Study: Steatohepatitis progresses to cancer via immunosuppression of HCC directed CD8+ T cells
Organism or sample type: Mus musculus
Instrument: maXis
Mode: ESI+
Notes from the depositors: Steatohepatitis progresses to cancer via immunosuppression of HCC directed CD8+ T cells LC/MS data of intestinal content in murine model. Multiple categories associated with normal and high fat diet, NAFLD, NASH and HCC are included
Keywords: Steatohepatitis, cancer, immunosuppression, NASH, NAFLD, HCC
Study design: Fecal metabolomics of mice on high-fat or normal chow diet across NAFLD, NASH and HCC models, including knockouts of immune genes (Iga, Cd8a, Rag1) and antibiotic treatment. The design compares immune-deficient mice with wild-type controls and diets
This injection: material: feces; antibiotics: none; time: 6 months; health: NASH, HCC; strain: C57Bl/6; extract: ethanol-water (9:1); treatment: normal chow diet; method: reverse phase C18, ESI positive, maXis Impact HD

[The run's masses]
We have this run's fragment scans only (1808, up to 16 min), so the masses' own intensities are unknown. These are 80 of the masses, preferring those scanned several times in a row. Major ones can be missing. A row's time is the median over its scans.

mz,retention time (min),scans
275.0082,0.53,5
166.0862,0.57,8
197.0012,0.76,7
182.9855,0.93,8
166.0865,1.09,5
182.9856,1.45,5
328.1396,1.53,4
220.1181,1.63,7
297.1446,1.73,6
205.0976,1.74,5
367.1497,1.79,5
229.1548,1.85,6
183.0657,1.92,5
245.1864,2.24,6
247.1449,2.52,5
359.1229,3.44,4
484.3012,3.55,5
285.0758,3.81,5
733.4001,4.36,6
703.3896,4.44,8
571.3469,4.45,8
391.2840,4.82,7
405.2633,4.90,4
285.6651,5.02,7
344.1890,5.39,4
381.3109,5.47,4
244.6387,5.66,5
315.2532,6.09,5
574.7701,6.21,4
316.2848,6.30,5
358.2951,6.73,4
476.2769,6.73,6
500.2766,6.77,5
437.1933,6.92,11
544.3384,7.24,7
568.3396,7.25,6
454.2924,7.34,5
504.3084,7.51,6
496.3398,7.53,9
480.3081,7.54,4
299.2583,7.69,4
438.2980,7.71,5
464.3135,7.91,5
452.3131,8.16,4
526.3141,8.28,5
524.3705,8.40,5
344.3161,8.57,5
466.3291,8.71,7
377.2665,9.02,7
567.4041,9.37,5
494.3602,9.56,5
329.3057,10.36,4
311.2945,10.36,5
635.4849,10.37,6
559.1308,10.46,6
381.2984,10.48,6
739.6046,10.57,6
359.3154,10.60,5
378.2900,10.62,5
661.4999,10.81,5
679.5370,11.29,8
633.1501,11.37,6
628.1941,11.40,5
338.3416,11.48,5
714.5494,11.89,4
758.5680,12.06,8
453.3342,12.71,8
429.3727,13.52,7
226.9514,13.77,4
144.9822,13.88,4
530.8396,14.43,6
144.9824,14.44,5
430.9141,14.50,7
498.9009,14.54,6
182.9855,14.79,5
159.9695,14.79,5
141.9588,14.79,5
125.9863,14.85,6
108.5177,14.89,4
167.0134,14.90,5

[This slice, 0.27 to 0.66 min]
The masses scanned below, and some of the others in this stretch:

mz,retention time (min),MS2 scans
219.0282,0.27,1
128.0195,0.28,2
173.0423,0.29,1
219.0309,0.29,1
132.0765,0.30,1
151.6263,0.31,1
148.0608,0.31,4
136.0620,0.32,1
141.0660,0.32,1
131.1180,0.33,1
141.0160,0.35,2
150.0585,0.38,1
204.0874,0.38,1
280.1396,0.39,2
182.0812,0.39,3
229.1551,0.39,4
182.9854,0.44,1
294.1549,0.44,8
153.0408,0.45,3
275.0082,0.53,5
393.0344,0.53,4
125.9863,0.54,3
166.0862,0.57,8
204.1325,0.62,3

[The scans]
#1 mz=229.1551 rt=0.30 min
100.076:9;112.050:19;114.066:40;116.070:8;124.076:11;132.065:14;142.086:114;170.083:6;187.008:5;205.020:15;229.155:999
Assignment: Ion C11H21N2O3+, likely [M+H]+ of C11H20N2O3; structure open. A better scan would help confirm this. (p = 0.71).
Assigned peaks:
100.076 = C5H10NO+ (C6H11NO2 lost)
124.076 = C7H10NO+ (C4H11NO2 lost)
132.065 = C5H10NO3+ (C6H11N lost)
142.086 = C7H12NO2+ (C4H9NO lost)
170.083 = C8H12NO3+ (C3H9N lost)
229.155 = C11H21N2O3+ (precursor)

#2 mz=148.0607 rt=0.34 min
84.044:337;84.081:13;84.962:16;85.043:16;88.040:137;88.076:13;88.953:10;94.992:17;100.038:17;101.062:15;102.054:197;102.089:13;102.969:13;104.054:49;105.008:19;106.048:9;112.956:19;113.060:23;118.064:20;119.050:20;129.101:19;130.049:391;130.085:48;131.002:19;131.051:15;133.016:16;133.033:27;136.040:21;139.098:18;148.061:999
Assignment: Likely glutamic acid, NC(CCC(=O)O)C(=O)O (C5H9NO4, [M+H]+). (p = 0.90). Likely class: Carboxylic acids and derivatives.
Candidates for C5H9NO4 [M+H]+, with the chance of each:
90% glutamic acid, NC(CCC(=O)O)C(=O)O
10% other
Assigned peaks:
84.044 = C4H6NO+ (CH2O2 + H2O lost)
88.040 = C3H6NO2+ (C2H4O2 lost)
100.038 = C4H6NO2+ (CH4O2 lost)
102.054 = C4H8NO2+ (CH2O2 lost)
130.049 = C5H8NO3+ (H2O lost)
148.061 = C5H10NO4+ (precursor)

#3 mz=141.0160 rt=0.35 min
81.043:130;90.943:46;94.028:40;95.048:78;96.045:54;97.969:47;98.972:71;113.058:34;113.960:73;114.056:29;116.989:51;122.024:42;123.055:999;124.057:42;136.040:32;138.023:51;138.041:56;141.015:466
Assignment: Best ion formula, uncertain: C5H2N4Na+. Another ion of the same compound would help confirm this.

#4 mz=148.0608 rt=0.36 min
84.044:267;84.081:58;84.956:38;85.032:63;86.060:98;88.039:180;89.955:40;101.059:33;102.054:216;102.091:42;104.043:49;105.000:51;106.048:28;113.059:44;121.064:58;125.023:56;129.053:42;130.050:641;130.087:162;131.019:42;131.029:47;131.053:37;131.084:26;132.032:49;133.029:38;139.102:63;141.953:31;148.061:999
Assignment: Likely glutamic acid, NC(CCC(=O)O)C(=O)O (C5H9NO4, [M+H]+). A better scan would help confirm this. (p = 0.88).
Candidates for C5H9NO4 [M+H]+, with the chance of each:
88% glutamic acid, NC(CCC(=O)O)C(=O)O
12% other
Assigned peaks:
84.044 = C4H6NO+ (CH2O2 + H2O lost)
86.060 = C4H8NO+ (CH2O3 lost)
88.039 = C3H6NO2+ (C2H4O2 lost)
102.054 = C4H8NO2+ (CH2O2 lost)
130.050 = C5H8NO3+ (H2O lost)
148.061 = C5H10NO4+ (precursor)

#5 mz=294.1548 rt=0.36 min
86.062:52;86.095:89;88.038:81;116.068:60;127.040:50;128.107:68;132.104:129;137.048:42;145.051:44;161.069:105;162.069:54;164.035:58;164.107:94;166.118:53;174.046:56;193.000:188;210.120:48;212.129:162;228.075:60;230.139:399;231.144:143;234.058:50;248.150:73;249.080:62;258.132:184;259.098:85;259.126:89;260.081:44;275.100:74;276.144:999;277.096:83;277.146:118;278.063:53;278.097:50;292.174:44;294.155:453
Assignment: Ion C12H24NO7+, likely [M+H]+ of C12H23NO7; structure open. (p = 0.84).
Assigned peaks:
86.095 = C5H12N+
88.038 = C3H6NO2+
127.040 = C6H7O3+
128.107 = C7H14NO+ (C5H10O6 lost)
145.051 = C6H9O4+ (C6H15NO3 lost)
164.107 = C10H14NO+
212.129 = C11H18NO3+
230.139 = C11H20NO4+ (CH2O2 + H2O lost)
248.150 = C11H22NO5+ (CH2O2 lost)
258.132 = C12H20NO5+ (2 H2O lost)
276.144 = C12H22NO6+ (H2O lost)
294.155 = C12H24NO7+ (precursor)

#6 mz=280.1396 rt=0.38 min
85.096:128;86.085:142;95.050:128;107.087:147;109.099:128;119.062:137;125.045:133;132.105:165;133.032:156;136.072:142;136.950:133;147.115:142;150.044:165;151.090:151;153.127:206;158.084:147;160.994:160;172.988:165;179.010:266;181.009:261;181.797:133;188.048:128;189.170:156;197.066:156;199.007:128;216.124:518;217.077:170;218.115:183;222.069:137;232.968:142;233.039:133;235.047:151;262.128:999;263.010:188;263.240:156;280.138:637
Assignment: Best ion formula, uncertain: C11H22NO7+. A better scan would help confirm this. Some main peaks are unassigned, so the spectrum may be mixed.

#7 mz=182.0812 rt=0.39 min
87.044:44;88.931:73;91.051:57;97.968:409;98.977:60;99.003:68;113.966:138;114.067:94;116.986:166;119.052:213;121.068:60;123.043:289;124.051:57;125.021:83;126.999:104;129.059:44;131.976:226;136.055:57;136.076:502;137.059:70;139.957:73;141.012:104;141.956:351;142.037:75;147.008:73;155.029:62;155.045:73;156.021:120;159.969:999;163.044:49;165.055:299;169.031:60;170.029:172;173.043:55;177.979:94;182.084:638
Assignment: Mass differences fit NH3 to 165.055, CH2O2 to 136.076.

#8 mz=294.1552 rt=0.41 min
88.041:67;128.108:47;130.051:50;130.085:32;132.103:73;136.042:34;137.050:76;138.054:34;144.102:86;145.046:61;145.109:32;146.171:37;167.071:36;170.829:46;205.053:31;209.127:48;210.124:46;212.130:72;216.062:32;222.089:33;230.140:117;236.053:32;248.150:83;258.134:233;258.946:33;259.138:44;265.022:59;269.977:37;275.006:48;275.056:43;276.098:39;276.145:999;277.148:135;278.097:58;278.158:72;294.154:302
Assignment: Ion C12H24NO7+, likely [M+H]+ of C12H23NO7; structure open. (p = 0.81).
Assigned peaks:
88.041 = C3H6NO2+
128.108 = C7H14NO+ (C5H10O6 lost)
130.051 = C5H8NO3+ (C7H16O4 lost)
132.103 = C6H14NO2+ (C6H10O5 lost)
144.102 = C7H14NO2+ (C5H10O5 lost)
212.130 = C11H18NO3+
230.140 = C11H20NO4+ (CH2O2 + H2O lost)
248.150 = C11H22NO5+ (CH2O2 lost)
258.134 = C12H20NO5+ (2 H2O lost)
276.145 = C12H22NO6+ (H2O lost)
294.154 = C12H24NO7+ (precursor)

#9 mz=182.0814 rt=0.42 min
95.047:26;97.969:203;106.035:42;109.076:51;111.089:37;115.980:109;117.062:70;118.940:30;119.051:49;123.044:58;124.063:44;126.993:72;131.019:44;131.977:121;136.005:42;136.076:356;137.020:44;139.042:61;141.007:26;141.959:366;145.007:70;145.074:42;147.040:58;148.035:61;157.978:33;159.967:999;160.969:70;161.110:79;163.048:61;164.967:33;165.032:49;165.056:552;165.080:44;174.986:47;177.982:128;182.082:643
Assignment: The ion is C9H12NO3+. Some main peaks are unassigned, so the spectrum may be mixed.

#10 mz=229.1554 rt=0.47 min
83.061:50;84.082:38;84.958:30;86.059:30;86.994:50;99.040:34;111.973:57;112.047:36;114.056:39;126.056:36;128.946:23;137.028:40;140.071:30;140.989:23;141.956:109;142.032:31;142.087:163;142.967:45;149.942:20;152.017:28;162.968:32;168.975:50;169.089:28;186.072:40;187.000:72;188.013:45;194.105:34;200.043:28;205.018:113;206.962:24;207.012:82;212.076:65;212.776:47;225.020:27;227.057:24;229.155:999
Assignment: Best ion formula, uncertain: C11H21N2O3+. A better scan would help confirm this.

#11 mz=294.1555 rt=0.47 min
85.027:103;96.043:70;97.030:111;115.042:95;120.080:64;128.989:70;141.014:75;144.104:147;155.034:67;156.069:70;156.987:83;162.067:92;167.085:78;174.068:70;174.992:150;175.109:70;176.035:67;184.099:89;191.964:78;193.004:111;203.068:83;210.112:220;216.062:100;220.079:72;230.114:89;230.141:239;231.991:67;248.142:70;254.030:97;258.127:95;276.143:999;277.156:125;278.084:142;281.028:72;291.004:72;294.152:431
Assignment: Ion C12H24NO7+, likely [M+H]+ of C12H23NO7; structure open. A better scan would help confirm this. (p = 0.77).
Assigned peaks:
85.027 = C4H5O2+
97.030 = C5H5O2+
120.080 = C8H10N+
155.034 = C7H7O4+
210.112 = C11H16NO3+
230.141 = C11H20NO4+ (CH2O2 + H2O lost)
276.143 = C12H22NO6+ (H2O lost)
294.152 = C12H24NO7+ (precursor)

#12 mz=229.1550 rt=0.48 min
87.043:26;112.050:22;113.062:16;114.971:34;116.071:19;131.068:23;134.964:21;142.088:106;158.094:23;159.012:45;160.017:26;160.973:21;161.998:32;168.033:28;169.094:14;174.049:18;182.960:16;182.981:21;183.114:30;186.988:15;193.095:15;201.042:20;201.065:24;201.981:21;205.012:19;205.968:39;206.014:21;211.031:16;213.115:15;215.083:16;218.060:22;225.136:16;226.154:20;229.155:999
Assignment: Best ion formula, uncertain: C11H21N2O3+. A better scan would help confirm this.

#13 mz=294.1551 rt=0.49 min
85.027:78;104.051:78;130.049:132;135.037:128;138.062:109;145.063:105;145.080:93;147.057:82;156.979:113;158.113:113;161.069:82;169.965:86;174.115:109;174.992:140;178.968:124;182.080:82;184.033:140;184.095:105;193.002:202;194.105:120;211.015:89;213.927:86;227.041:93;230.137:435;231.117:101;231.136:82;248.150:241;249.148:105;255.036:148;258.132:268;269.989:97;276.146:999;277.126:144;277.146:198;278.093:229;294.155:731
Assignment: Ion C12H24NO7+, likely [M+H]+ of C12H23NO7; structure open. (p = 0.75).
Assigned peaks:
85.027 = C4H5O2+
104.051 = C7H6N+
130.049 = C5H8NO3+ (C7H16O4 lost)
182.080 = C9H12NO3+
184.095 = C9H14NO3+
230.137 = C11H20NO4+ (CH2O2 + H2O lost)
248.150 = C11H22NO5+ (CH2O2 lost)
258.132 = C12H20NO5+ (2 H2O lost)
276.146 = C12H22NO6+ (H2O lost)
277.126 = C12H21O7+ (NH3 lost)
294.155 = C12H24NO7+ (precursor)

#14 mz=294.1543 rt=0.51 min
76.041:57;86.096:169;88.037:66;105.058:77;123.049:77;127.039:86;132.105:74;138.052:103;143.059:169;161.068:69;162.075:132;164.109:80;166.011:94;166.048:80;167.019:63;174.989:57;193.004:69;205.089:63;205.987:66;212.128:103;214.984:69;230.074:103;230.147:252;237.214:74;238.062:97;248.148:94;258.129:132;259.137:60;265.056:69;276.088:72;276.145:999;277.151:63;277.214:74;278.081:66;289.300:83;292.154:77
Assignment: Ion C12H24NO7+, likely [M+H]+ of C12H23NO7; structure open. A better scan would help confirm this. (p = 0.83).
Assigned peaks:
86.096 = C5H12N+
127.039 = C6H7O3+
162.075 = C6H12NO4+ (C6H12O3 lost)
167.019 = C4H7O7+ (C8H17N lost)
212.128 = C11H18NO3+
248.148 = C11H22NO5+ (CH2O2 lost)
276.145 = C12H22NO6+ (H2O lost)

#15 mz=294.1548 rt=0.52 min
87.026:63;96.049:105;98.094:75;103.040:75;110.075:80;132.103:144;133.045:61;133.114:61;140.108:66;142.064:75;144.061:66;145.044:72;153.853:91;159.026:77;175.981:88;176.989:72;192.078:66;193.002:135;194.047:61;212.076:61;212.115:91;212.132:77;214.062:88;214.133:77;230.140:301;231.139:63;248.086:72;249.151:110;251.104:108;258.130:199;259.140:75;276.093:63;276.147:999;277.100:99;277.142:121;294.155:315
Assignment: Ion C12H24NO7+, likely [M+H]+ of C12H23NO7; structure open. A better scan would help confirm this. (p = 0.82).
Assigned peaks:
103.040 = C4H7O3+ (C8H17NO4 lost)
132.103 = C6H14NO2+ (C6H10O5 lost)
140.108 = C8H14NO+ (C4H10O6 lost)
142.064 = C10H8N+
212.076 = C6H14NO7+ (C6H10 lost)
212.115 = C7H18NO6+ (C5H6O lost)
230.140 = C11H20NO4+ (CH2O2 + H2O lost)
276.147 = C12H22NO6+ (H2O lost)
294.155 = C12H24NO7+ (precursor)

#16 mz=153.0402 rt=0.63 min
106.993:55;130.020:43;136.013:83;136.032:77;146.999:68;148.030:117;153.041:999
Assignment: The ion is C5H5N4O2+. A better scan would help confirm this.

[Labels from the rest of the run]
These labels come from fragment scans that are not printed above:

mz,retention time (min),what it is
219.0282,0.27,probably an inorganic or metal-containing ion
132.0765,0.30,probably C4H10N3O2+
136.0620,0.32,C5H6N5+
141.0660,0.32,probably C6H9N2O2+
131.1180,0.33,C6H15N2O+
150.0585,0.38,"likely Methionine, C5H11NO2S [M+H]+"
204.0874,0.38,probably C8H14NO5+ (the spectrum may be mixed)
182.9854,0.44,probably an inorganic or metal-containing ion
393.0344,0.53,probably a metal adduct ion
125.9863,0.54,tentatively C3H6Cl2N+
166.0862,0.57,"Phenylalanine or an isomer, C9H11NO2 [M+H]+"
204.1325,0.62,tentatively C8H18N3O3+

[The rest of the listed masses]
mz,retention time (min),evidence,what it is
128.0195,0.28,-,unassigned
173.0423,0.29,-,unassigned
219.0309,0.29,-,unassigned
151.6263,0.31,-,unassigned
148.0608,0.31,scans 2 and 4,"likely glutamic acid, C5H9NO4 [M+H]+"
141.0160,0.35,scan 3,tentatively C5H2N4Na+
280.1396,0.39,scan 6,tentatively C11H22NO7+ (the spectrum may be mixed)
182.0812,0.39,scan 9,probably C9H12NO3+ (the spectrum may be mixed)
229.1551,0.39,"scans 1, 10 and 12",probably C11H20N2O3 [M+H]+
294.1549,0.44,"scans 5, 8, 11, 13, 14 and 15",probably C12H23NO7 [M+H]+
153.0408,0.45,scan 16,probably C5H5N4O2+
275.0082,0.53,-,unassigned